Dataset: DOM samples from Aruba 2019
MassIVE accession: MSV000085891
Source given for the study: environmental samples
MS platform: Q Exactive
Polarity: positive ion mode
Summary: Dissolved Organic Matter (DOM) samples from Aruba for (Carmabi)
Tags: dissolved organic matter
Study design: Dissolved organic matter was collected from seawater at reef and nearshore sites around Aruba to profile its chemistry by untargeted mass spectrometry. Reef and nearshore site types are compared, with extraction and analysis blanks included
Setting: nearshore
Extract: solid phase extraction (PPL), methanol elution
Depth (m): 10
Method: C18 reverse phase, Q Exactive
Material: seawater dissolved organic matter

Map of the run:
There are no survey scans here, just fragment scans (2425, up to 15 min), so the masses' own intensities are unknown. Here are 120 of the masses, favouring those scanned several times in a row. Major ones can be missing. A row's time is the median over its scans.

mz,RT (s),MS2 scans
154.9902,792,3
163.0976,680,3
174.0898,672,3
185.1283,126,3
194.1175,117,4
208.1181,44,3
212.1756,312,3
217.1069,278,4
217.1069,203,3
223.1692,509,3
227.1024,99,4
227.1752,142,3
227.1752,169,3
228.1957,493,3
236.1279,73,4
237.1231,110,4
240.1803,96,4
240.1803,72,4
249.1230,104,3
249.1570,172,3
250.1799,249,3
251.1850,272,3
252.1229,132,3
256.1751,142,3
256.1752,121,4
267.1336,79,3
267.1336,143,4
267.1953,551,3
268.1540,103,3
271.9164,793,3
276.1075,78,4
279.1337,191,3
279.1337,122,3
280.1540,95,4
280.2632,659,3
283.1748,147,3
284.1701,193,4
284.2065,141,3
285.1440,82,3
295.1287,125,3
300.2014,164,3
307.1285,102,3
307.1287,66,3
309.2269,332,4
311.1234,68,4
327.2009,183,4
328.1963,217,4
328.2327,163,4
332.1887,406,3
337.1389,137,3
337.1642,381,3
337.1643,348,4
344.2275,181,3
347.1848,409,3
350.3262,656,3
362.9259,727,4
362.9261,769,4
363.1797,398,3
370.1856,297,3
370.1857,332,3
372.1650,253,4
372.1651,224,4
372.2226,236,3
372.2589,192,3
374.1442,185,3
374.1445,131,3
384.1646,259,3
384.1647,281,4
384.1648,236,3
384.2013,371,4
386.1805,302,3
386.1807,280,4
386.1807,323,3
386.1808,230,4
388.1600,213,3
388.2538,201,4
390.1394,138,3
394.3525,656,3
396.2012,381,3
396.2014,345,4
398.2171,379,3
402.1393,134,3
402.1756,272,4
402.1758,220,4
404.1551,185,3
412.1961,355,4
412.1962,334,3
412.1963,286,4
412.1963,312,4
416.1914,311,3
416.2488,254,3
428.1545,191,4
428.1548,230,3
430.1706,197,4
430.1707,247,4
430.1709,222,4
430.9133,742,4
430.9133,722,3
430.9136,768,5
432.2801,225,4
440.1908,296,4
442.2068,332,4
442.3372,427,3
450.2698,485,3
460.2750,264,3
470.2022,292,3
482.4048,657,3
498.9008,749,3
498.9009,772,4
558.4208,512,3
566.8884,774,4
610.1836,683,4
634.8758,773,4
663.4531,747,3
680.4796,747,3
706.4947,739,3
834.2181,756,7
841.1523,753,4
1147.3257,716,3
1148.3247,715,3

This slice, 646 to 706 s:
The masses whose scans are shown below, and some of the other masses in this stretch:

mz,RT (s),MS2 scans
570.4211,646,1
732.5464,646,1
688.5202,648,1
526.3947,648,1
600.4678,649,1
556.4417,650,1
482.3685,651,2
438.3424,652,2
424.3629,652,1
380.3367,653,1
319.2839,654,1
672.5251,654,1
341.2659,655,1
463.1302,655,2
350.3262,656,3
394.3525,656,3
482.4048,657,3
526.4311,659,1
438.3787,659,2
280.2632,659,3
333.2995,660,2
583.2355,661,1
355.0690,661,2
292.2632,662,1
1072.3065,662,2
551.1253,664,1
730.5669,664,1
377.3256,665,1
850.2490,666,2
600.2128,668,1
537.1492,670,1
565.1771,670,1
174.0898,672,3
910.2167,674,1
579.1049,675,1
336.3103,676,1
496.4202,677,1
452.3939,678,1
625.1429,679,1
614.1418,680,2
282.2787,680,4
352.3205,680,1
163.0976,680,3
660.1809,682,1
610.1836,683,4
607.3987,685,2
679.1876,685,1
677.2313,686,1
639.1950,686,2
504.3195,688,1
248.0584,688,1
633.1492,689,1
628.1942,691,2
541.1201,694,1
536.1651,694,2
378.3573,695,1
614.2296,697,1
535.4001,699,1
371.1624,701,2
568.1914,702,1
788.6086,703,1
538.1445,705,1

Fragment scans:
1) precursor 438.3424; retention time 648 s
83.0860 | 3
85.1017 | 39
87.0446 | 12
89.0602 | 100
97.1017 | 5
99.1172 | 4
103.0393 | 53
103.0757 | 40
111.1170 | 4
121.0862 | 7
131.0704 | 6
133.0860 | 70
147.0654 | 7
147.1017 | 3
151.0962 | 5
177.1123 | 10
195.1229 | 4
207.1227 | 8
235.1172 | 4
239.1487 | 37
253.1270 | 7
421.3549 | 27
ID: Likely formula C22H44O7 ([M+NH4]+, ion C22H48NO7+). Confidence 0.93.
Assigned peaks:
m/z 239.1487 C10H23O6+
m/z 207.1227 C9H19O5+
m/z 195.1229 C8H19O5+
m/z 177.1123 C8H17O4+
m/z 151.0962 C6H15O4+
m/z 147.0654 C6H11O4+
m/z 133.0860 C6H13O3+
m/z 131.0704 C6H11O3+
m/z 121.0862 C5H13O3+
m/z 103.0757 C5H11O2+
m/z 103.0393 C4H7O3+
m/z 97.1017 C7H13+
m/z 89.0602 C4H9O2+
m/z 87.0446 C4H7O2+
m/z 85.1017 C6H13+

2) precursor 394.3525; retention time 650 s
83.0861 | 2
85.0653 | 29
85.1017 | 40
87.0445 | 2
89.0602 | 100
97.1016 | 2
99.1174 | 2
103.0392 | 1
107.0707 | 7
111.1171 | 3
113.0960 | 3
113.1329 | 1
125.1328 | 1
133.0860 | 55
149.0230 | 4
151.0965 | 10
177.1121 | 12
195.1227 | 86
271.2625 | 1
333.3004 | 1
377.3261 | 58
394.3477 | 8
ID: Likely formula C21H44O5 ([M+NH4]+, ion C21H48NO5+). Confidence 0.98.
Assigned peaks:
m/z 377.3261 C21H45O5+
m/z 195.1227 C8H19O5+
m/z 151.0965 C6H15O4+
m/z 107.0707 C4H11O3+
m/z 85.1017 C6H13+
m/z 85.0653 C5H9O+
Ranked candidates for C21H44O5 [M+NH4]+:
2-[2-[2-(2-tridecoxyethoxy)ethoxy]ethoxy]ethanol, CCCCCCCCCCCCCOCCOCCOCCOCCO (0.39)
2-[2-[2-[2-(11-methyldodecoxy)ethoxy]ethoxy]ethoxy]ethanol, CC(C)CCCCCCCCCCOCCOCCOCCOCCO (0.11)
CCCCCCCCCC(C)CCOCCOCCOCCOCCO (in silico) (0.03)
none of these (0.47)

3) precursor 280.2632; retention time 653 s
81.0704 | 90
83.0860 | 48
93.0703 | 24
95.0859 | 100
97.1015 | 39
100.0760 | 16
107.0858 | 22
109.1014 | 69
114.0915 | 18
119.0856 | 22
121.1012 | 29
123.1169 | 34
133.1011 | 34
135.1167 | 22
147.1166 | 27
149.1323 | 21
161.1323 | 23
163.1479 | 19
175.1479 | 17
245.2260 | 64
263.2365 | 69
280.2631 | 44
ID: The ion is C18H34NO+. Confidence 0.99. Class: Fatty Acyls.
Assigned peaks:
m/z 280.2631 precursor
m/z 263.2365 C18H31O+
m/z 245.2260 C18H29+
m/z 163.1479 C12H19+
m/z 149.1323 C11H17+
m/z 147.1166 C11H15+
m/z 135.1167 C10H15+
m/z 133.1011 C10H13+
m/z 123.1169 C9H15+
m/z 121.1012 C9H13+
m/z 119.0856 C9H11+
m/z 114.0915 C6H12NO+
m/z 109.1014 C8H13+
m/z 107.0858 C8H11+
m/z 100.0760 C5H10NO+
m/z 97.1015 C7H13+
m/z 95.0859 C7H11+
m/z 93.0703 C7H9+
m/z 83.0860 C6H11+
m/z 81.0704 C6H9+

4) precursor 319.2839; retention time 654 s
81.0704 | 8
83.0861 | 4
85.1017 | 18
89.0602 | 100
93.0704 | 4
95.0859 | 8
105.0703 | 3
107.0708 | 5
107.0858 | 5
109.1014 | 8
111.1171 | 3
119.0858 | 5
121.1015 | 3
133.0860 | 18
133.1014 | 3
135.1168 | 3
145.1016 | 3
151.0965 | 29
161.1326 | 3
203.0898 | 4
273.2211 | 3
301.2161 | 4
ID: Likely Triethylene Glycol Monododecyl Ether, CCCCCCCCCCCCOCCOCCOCCO or a close isomer (C18H38O4, [M+H]+). Confidence 0.76.
Assigned peaks:
m/z 151.0965 C6H15O4+
m/z 119.0858 C9H11+
m/z 109.1014 C8H13+
m/z 107.0858 C8H11+
m/z 107.0708 C4H11O3+
m/z 95.0859 C7H11+
m/z 93.0704 C7H9+
m/z 85.1017 C6H13+
m/z 83.0861 C6H11+
m/z 81.0704 C6H9+

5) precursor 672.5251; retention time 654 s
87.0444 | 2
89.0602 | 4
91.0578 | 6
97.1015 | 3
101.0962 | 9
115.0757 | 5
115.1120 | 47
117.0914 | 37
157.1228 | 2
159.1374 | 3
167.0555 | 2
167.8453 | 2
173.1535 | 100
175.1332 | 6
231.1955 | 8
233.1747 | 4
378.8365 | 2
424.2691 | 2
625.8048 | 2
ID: Likely formula C34H70O11 ([M+NH4]+, ion C34H74NO11+). Confidence 0.95.
Assigned peaks:
m/z 231.1955 C13H27O3+
m/z 175.1332 C9H19O3+
m/z 173.1535 C10H21O2+
m/z 117.0914 C6H13O2+
m/z 115.1120 C7H15O+
m/z 115.0757 C6H11O2+
m/z 101.0962 C6H13O+
m/z 89.0602 C4H9O2+
Ranked candidates for C34H70O11 [M+NH4]+:
CCCCOC(C)COC(C)COC(C)COC(C)COC(C)COC(C)COC(C)COC(C)COC(C)COC(C)CO (0.15)
CCCCOCC(C)OCC(C)OCC(C)OCC(C)OCC(C)OCC(C)OCC(C)OCC(C)OCC(C)OCC(C)O (in silico) (0.12)
none of these (0.73)

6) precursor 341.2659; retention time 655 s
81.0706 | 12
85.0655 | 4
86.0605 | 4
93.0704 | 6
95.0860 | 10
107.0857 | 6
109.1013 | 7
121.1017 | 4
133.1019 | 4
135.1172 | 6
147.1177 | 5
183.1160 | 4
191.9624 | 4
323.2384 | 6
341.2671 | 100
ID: Appears at about the same time as scan 4, and the two masses fit one molecule, C18H38O4, as [M+H]+ there and [M+Na]+ here. The ion is then C18H38NaO4+.
Assigned peaks:
m/z 341.2671 precursor
m/z 147.1177 C11H15+
m/z 135.1172 C10H15+
m/z 133.1019 C10H13+
m/z 121.1017 C9H13+
m/z 109.1013 C8H13+
m/z 107.0857 C8H11+
m/z 95.0860 C7H11+
m/z 93.0704 C7H9+
m/z 85.0655 C5H9O+
m/z 81.0706 C6H9+

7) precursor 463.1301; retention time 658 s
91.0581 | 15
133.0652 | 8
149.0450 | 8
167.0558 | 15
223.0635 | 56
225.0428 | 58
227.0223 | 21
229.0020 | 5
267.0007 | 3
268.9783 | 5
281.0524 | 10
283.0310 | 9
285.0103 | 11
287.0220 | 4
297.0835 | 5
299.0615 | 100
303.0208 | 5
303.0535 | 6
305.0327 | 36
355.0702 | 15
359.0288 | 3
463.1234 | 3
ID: C23H25F3N2O5S, [M+H-2H2O]+, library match (level 2). SMILES CC1CN(c2ccc(OC(F)(F)F)cc2)CC(C)N1S(=O)(=O)c1cccc2c1CC(C(=O)O)C2.
Assigned peaks:
m/z 355.0702 C19H10F3N2O2+
m/z 303.0208 C15H6F3N2S+
m/z 299.0615 C16H13NO3S+•
m/z 281.0524 C16H7F2N2O+
m/z 91.0581 C4H11S+

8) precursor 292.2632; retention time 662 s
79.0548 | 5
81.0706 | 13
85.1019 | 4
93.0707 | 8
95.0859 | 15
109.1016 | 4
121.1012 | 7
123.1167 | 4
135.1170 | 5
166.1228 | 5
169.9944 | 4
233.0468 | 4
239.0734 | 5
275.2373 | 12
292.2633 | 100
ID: The ion is C19H34NO+. Confidence 0.98.
Assigned peaks:
m/z 292.2633 precursor
m/z 275.2373 C19H31O+
m/z 166.1228 C10H16NO+
m/z 135.1170 C10H15+
m/z 123.1167 C9H15+
m/z 121.1012 C9H13+
m/z 109.1016 C8H13+
m/z 95.0859 C7H11+
m/z 93.0707 C7H9+
m/z 85.1019 C6H13+
m/z 81.0706 C6H9+
m/z 79.0548 C6H7+

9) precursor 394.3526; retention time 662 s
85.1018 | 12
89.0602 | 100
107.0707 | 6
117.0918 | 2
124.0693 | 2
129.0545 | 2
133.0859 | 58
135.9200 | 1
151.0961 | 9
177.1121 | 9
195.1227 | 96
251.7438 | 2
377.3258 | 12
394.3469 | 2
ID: Likely formula C21H44O5 ([M+NH4]+, ion C21H48NO5+). Confidence 0.97.
Assigned peaks:
m/z 377.3258 C21H45O5+
m/z 195.1227 C8H19O5+
m/z 151.0961 C6H15O4+
m/z 107.0707 C4H11O3+
m/z 85.1018 C6H13+
Ranked candidates for C21H44O5 [M+NH4]+:
2-[2-[2-(2-tridecoxyethoxy)ethoxy]ethoxy]ethanol, CCCCCCCCCCCCCOCCOCCOCCOCCO (0.13)
2-[2-[2-(2-tridecan-7-yloxyethoxy)ethoxy]ethoxy]ethanol, CCCCCCC(CCCCCC)OCCOCCOCCOCCO (0.06)
CCCCCCCCCCCC(C)OCCOCCOCCOCCO (in silico) (0.04)
none of these (0.77)

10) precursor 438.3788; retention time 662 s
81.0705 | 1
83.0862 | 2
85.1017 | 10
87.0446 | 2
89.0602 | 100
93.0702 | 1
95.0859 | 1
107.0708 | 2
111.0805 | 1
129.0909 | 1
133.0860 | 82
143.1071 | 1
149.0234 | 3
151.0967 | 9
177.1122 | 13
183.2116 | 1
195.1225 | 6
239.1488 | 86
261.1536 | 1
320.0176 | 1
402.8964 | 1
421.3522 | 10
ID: Likely formula C23H48O6 ([M+NH4]+, ion C23H52NO6+). Confidence 0.95.
Assigned peaks:
m/z 421.3522 C23H49O6+
m/z 239.1488 C10H23O6+
m/z 195.1225 C8H19O5+
m/z 151.0967 C6H15O4+
m/z 85.1017 C6H13+
Ranked candidates for C23H48O6 [M+NH4]+:
2-[2-[2-[2-(2-tridecoxyethoxy)ethoxy]ethoxy]ethoxy]ethanol, CCCCCCCCCCCCCOCCOCCOCCOCCOCCO (0.22)
CCCCCCCCCCCC(C)OCCOCCOCCOCCOCCO (in silico) (0.05)
none of these (0.73)

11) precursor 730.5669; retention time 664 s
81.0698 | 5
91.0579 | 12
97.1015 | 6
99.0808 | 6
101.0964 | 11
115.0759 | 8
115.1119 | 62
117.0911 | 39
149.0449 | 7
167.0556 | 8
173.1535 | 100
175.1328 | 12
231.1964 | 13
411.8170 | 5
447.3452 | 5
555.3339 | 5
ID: Likely formula C37H76O12 ([M+NH4]+, ion C37H80NO12+). Confidence 0.90.
Assigned peaks:
m/z 231.1964 C13H27O3+
m/z 175.1328 C9H19O3+
m/z 173.1535 C10H21O2+
m/z 167.0556 C5H11O6+
m/z 149.0449 C5H9O5+
m/z 117.0911 C6H13O2+
m/z 115.1119 C7H15O+
m/z 115.0759 C6H11O2+
m/z 101.0964 C6H13O+
m/z 99.0808 C6H11O+
m/z 97.1015 C7H13+
m/z 81.0698 C6H9+
Ranked candidates for C37H76O12 [M+NH4]+:
CCCCOCC(C)OCC(C)OCC(C)OCC(C)OCC(C)OCC(C)OCC(C)OCC(C)OCC(C)OCC(C)OCC(C)O (0.38)
CCCCOC(C)COC(C)COC(C)COC(C)COC(C)COC(C)COC(C)COC(C)COC(C)COC(C)COC(C)CO (0.13)
CCCCOCCCOCCCOCCCOCCCOCCCOCCCOCCCOCCCOCCCOCCCOCCCO (0.03)
none of these (0.46)

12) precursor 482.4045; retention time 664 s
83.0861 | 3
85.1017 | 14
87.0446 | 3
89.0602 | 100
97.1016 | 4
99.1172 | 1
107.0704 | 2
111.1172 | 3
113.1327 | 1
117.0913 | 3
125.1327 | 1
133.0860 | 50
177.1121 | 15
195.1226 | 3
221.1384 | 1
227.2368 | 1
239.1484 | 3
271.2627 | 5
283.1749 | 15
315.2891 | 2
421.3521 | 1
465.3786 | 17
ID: Likely formula C25H52O7 ([M+NH4]+, ion C25H56NO7+). Confidence 0.99.
Assigned peaks:
m/z 465.3786 C25H53O7+
m/z 283.1749 C12H27O7+
m/z 85.1017 C6H13+

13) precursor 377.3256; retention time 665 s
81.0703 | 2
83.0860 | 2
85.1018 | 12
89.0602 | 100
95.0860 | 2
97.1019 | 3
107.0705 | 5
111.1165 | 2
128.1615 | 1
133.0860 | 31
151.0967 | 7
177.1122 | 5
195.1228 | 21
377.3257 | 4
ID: Likely formula C21H44O5 ([M+H]+, ion C21H45O5+). Confidence 0.98. Class: Organooxygen compounds.
Assigned peaks:
m/z 377.3257 precursor
m/z 195.1228 C8H19O5+
m/z 151.0967 C6H15O4+
m/z 107.0705 C4H11O3+
m/z 85.1018 C6H13+
Ranked candidates for C21H44O5 [M+H]+:
2-[2-[2-(2-tridecoxyethoxy)ethoxy]ethoxy]ethanol, CCCCCCCCCCCCCOCCOCCOCCOCCO (0.43)
2-[2-[2-[2-(11-methyldodecoxy)ethoxy]ethoxy]ethoxy]ethanol, CC(C)CCCCCCCCCCOCCOCCOCCOCCO (0.05)
none of these (0.52)

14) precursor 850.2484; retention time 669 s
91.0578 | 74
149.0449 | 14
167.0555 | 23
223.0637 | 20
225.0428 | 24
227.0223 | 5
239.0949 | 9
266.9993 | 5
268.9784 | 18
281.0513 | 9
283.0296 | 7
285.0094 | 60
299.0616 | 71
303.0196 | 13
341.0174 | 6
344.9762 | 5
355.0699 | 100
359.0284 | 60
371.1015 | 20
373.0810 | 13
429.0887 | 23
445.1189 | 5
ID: Likely siloxane background ion. Confidence 0.95.

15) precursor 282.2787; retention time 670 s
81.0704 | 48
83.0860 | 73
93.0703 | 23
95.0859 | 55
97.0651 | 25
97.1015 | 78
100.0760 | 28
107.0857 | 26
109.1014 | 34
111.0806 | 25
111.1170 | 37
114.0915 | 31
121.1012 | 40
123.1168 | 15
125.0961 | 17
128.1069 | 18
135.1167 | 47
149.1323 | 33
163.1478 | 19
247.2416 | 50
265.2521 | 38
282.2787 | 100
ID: The ion is C18H36NO+. Confidence 1.00.
Assigned peaks:
m/z 282.2787 precursor
m/z 265.2521 C18H33O+
m/z 247.2416 C18H31+
m/z 149.1323 C11H17+
m/z 135.1167 C10H15+
m/z 128.1069 C7H14NO+
m/z 125.0961 C8H13O+
m/z 123.1168 C9H15+
m/z 121.1012 C9H13+
m/z 114.0915 C6H12NO+
m/z 111.1170 C8H15+
m/z 111.0806 C7H11O+
m/z 109.1014 C8H13+
m/z 107.0857 C8H11+
m/z 100.0760 C5H10NO+
m/z 97.1015 C7H13+
m/z 97.0651 C6H9O+
m/z 95.0859 C7H11+
m/z 93.0703 C7H9+
m/z 83.0860 C6H11+
m/z 81.0704 C6H9+

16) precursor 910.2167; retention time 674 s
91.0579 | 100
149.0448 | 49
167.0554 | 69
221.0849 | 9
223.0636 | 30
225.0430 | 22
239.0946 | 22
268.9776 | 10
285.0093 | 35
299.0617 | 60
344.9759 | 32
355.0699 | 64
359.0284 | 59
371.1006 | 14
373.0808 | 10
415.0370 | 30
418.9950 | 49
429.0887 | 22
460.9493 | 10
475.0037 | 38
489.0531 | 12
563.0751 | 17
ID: Likely siloxane background ion. Confidence 0.95.

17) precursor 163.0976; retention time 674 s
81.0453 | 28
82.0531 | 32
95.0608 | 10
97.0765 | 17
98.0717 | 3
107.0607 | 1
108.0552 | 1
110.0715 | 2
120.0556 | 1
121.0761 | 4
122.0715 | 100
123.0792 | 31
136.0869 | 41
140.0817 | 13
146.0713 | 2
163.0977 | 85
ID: The ion is C8H11N4+. Confidence 1.00.
Assigned peaks:
m/z 163.0977 precursor
m/z 136.0869 C7H10N3+
m/z 123.0792 C6H9N3+•
m/z 122.0715 C6H8N3+
m/z 97.0765 C5H9N2+
m/z 95.0608 C5H7N2+
m/z 81.0453 C4H5N2+

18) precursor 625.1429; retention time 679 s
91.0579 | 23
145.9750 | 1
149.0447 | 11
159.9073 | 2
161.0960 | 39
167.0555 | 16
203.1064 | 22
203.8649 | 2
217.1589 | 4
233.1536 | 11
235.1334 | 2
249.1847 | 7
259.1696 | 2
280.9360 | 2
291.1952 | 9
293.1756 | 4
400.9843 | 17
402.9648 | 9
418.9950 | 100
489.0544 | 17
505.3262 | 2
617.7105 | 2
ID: Level 4: C23H27F3N4O11S | [M+H]+.
Assigned peaks:
m/z 489.0544 C14H16F3N4O10S+
m/z 402.9648 C8H5F2N4O11S+
m/z 291.1952 C18H27O3+
m/z 249.1847 C16H25O2+
m/z 233.1536 C15H21O2+
m/z 217.1589 C15H21O+
m/z 203.1064 C13H15O2+
m/z 167.0555 C5H11O6+
m/z 161.0960 C11H13O+
m/z 149.0447 C5H9O5+
m/z 91.0579 C4H11S+

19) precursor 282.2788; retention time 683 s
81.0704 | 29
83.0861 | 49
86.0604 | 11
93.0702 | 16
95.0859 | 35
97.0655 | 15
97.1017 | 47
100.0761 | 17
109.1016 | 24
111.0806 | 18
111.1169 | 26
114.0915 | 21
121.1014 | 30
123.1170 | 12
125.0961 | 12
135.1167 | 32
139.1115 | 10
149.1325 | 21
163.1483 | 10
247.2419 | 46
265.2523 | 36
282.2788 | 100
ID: C18H35NO, seen as [M+H]+: FA 18:1 amide.
Assigned peaks:
m/z 282.2788 precursor
m/z 265.2523 C18H33O+
m/z 247.2419 C18H31+
m/z 149.1325 C11H17+
m/z 139.1115 C9H15O+
m/z 135.1167 C10H15+
m/z 125.0961 C8H13O+
m/z 123.1170 C9H15+
m/z 121.1014 C9H13+
m/z 114.0915 C6H12NO+
m/z 111.1169 C8H15+
m/z 111.0806 C7H11O+
m/z 109.1016 C8H13+
m/z 100.0761 C5H10NO+
m/z 97.1017 C7H13+
m/z 97.0655 C6H9O+
m/z 95.0859 C7H11+
m/z 93.0702 C7H9+
m/z 86.0604 C4H8NO+
m/z 83.0861 C6H11+
m/z 81.0704 C6H9+

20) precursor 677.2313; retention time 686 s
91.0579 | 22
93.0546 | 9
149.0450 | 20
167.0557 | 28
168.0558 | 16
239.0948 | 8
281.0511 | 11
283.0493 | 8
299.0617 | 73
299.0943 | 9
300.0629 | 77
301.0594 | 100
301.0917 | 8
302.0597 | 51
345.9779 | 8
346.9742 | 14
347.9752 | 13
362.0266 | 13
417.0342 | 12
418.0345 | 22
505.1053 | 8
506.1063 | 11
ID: Small ions: 168.0558 C10H6N3+, 149.0450 C5H9O5+, 93.0546 C3H9O3+. No formula scored well. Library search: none.

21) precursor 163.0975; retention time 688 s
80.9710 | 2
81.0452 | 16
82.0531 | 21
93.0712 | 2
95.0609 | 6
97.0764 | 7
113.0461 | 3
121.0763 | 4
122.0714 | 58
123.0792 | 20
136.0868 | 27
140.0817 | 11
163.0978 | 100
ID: The ion is C8H11N4+. Confidence 1.00.
Assigned peaks:
m/z 163.0978 precursor
m/z 136.0868 C7H10N3+
m/z 123.0792 C6H9N3+•
m/z 122.0714 C6H8N3+
m/z 121.0763 C7H9N2+
m/z 97.0764 C5H9N2+
m/z 95.0609 C5H7N2+
m/z 81.0452 C4H5N2+

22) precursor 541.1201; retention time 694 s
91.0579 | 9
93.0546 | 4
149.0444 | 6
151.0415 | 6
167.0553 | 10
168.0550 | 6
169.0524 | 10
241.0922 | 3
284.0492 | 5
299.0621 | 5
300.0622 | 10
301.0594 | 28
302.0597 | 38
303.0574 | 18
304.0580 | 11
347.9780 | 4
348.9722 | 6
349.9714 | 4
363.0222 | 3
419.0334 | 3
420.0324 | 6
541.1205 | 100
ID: Small ions: 149.0444 C5H9O5+, 93.0546 C3H9O3+. No formula scored well. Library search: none.

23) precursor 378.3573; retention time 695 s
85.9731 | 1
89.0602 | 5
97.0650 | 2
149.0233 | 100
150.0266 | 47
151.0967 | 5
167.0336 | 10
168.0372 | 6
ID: The ion is C21H48NO4+. This scan alone may not settle the call.

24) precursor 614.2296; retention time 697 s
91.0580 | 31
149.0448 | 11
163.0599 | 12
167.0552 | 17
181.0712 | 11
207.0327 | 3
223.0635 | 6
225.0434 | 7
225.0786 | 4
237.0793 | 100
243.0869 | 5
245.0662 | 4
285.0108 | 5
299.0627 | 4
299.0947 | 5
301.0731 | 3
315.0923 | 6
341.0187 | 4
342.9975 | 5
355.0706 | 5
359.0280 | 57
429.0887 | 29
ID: Likely siloxane background ion. Confidence 0.95.

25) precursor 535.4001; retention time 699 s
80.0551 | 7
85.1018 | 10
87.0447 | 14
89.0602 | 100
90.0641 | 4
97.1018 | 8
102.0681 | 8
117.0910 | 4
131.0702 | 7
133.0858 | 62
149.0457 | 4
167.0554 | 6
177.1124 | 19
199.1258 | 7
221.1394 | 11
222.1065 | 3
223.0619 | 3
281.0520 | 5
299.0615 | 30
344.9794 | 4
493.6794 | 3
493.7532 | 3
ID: Likely siloxane background ion. Confidence 0.95.

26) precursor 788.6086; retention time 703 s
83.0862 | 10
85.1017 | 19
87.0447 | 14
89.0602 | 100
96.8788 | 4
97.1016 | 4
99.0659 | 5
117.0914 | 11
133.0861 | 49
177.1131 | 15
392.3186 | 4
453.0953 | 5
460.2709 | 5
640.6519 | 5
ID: [M+NH4]+ of C40H82O13; a weak lead is CCCCCCCCCCCCCCCCOCCOCCOCCOCCOCCOCCOCCOCCOCCOCCOCCOCCO or something close to it. Confidence 0.52. Class: Organooxygen compounds.
Assigned peaks:
m/z 177.1131 C8H17O4+
m/z 133.0861 C6H13O3+
m/z 117.0914 C6H13O2+
m/z 89.0602 C4H9O2+
m/z 87.0447 C4H7O2+
m/z 85.1017 C6H13+
m/z 83.0862 C6H11+
Ranked candidates for C40H82O13 [M+NH4]+:
CCCCCCCCCCCCCCCCOCCOCCOCCOCCOCCOCCOCCOCCOCCOCCOCCOCCO (0.38)
CCCCCCCCC(CCCCCC)COCCOCCOCCOCCOCCOCCOCCOCCOCCOCCOCCOCCO (0.05)
CCCCCCCCCCCCC(CC)COCCOCCOCCOCCOCCOCCOCCOCCOCCOCCOCCOCCO (0.04)
none of these (0.53)

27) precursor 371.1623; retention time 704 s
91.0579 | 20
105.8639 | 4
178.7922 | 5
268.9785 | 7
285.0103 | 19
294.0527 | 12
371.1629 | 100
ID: Likely siloxane background ion. This scan alone may not settle the call. Confidence 0.93.

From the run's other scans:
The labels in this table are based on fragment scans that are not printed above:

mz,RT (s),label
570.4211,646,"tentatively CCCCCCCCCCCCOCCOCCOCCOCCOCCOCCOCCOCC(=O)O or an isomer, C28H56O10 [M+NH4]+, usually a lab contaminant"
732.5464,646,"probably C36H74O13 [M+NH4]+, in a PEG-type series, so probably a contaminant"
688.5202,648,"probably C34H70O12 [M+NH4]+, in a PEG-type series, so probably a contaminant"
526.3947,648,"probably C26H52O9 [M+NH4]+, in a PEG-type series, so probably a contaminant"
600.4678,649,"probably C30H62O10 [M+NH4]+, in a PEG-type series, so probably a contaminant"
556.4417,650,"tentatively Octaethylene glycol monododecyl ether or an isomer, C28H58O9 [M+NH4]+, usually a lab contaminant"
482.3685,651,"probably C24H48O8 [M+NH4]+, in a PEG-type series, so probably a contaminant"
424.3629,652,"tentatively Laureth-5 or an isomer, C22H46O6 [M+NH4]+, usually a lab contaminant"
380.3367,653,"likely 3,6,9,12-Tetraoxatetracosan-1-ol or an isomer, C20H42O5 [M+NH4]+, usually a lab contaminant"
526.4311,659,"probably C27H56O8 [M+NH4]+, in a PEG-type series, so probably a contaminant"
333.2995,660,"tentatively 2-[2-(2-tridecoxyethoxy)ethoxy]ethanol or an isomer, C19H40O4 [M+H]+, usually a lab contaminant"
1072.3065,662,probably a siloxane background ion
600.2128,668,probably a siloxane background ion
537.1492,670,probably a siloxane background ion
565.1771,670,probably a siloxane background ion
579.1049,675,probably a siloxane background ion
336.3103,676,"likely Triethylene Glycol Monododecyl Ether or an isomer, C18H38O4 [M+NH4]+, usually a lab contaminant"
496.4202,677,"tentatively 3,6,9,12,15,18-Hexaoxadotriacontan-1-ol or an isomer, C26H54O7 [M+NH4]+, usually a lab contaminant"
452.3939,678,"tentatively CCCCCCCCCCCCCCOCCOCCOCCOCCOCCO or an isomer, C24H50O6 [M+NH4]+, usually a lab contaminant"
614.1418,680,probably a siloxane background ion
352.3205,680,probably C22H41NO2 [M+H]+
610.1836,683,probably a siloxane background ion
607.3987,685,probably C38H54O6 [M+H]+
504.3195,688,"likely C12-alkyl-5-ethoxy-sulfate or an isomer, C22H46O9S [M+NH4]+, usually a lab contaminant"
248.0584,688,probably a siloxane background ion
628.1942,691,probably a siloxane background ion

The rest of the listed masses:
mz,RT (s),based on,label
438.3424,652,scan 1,"probably C22H44O7 [M+NH4]+, in a PEG-type series, so probably a contaminant"
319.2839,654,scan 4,"likely Triethylene Glycol Monododecyl Ether or an isomer, C18H38O4 [M+H]+, usually a lab contaminant"
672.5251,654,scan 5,"probably C34H70O11 [M+NH4]+, in a PEG-type series, so probably a contaminant"
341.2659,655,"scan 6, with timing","probably [M+Na]+ of the molecule that gives 319.2839 (likely Triethylene Glycol Monododecyl Ether or an isomer), usually a lab contaminant"
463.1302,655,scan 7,"putatively CC1CN(c2ccc(OC(F)(F)F)cc2)CC(C)N1S(=O)(=O)c1cccc2c1CC(C(=O)O)C2, C23H25F3N2O5S [M+H-2H2O]+"
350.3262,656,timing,"probably [M+NH4]+ of the molecule that gives 333.2995 (tentatively 2-[2-(2-tridecoxyethoxy)ethoxy]ethanol or an isomer), usually a lab contaminant"
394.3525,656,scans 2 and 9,"probably C21H44O5 [M+NH4]+, in a PEG-type series, so probably a contaminant"
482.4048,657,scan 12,"probably C25H52O7 [M+NH4]+, in a PEG-type series, so probably a contaminant"
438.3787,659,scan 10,"probably C23H48O6 [M+NH4]+, in a PEG-type series, so probably a contaminant"
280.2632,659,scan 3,C18H34NO+
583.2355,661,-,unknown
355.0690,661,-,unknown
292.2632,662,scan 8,C19H34NO+
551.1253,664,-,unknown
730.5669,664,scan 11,probably C37H76O12 [M+NH4]+
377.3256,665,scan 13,probably C21H44O5 [M+H]+
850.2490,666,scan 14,probably a siloxane background ion
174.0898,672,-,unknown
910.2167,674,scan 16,probably a siloxane background ion
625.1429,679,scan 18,probably C23H27F3N4O11S [M+H]+
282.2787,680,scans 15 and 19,"putatively FA 18:1 amide, C18H35NO [M+H]+, usually a lab contaminant"
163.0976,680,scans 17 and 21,C8H11N4+
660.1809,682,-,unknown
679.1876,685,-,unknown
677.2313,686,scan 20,unknown
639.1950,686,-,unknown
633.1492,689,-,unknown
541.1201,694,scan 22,unknown
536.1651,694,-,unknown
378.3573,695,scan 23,probably C21H48NO4+
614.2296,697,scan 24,probably a siloxane background ion
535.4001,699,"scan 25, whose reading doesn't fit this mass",unknown
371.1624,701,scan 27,probably a siloxane background ion
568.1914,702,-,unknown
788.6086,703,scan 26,"tentatively CCCCCCCCCCCCCCCCOCCOCCOCCOCCOCCOCCOCCOCCOCCOCCOCCOCCO or an isomer, C40H82O13 [M+NH4]+, usually a lab contaminant"
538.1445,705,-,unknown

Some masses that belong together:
- At 654 s, 2 masses probably come from one molecule, likely Triethylene Glycol Monododecyl Ether or an isomer (C18H38O4), usually a lab contaminant: 319.2839 [M+H]+ and 341.2659 [M+Na]+.
- At 660 s, 2 masses probably come from one molecule, tentatively 2-[2-(2-tridecoxyethoxy)ethoxy]ethanol or an isomer (C19H40O4), usually a lab contaminant: 333.2995 [M+H]+ and 350.3262 [M+NH4]+.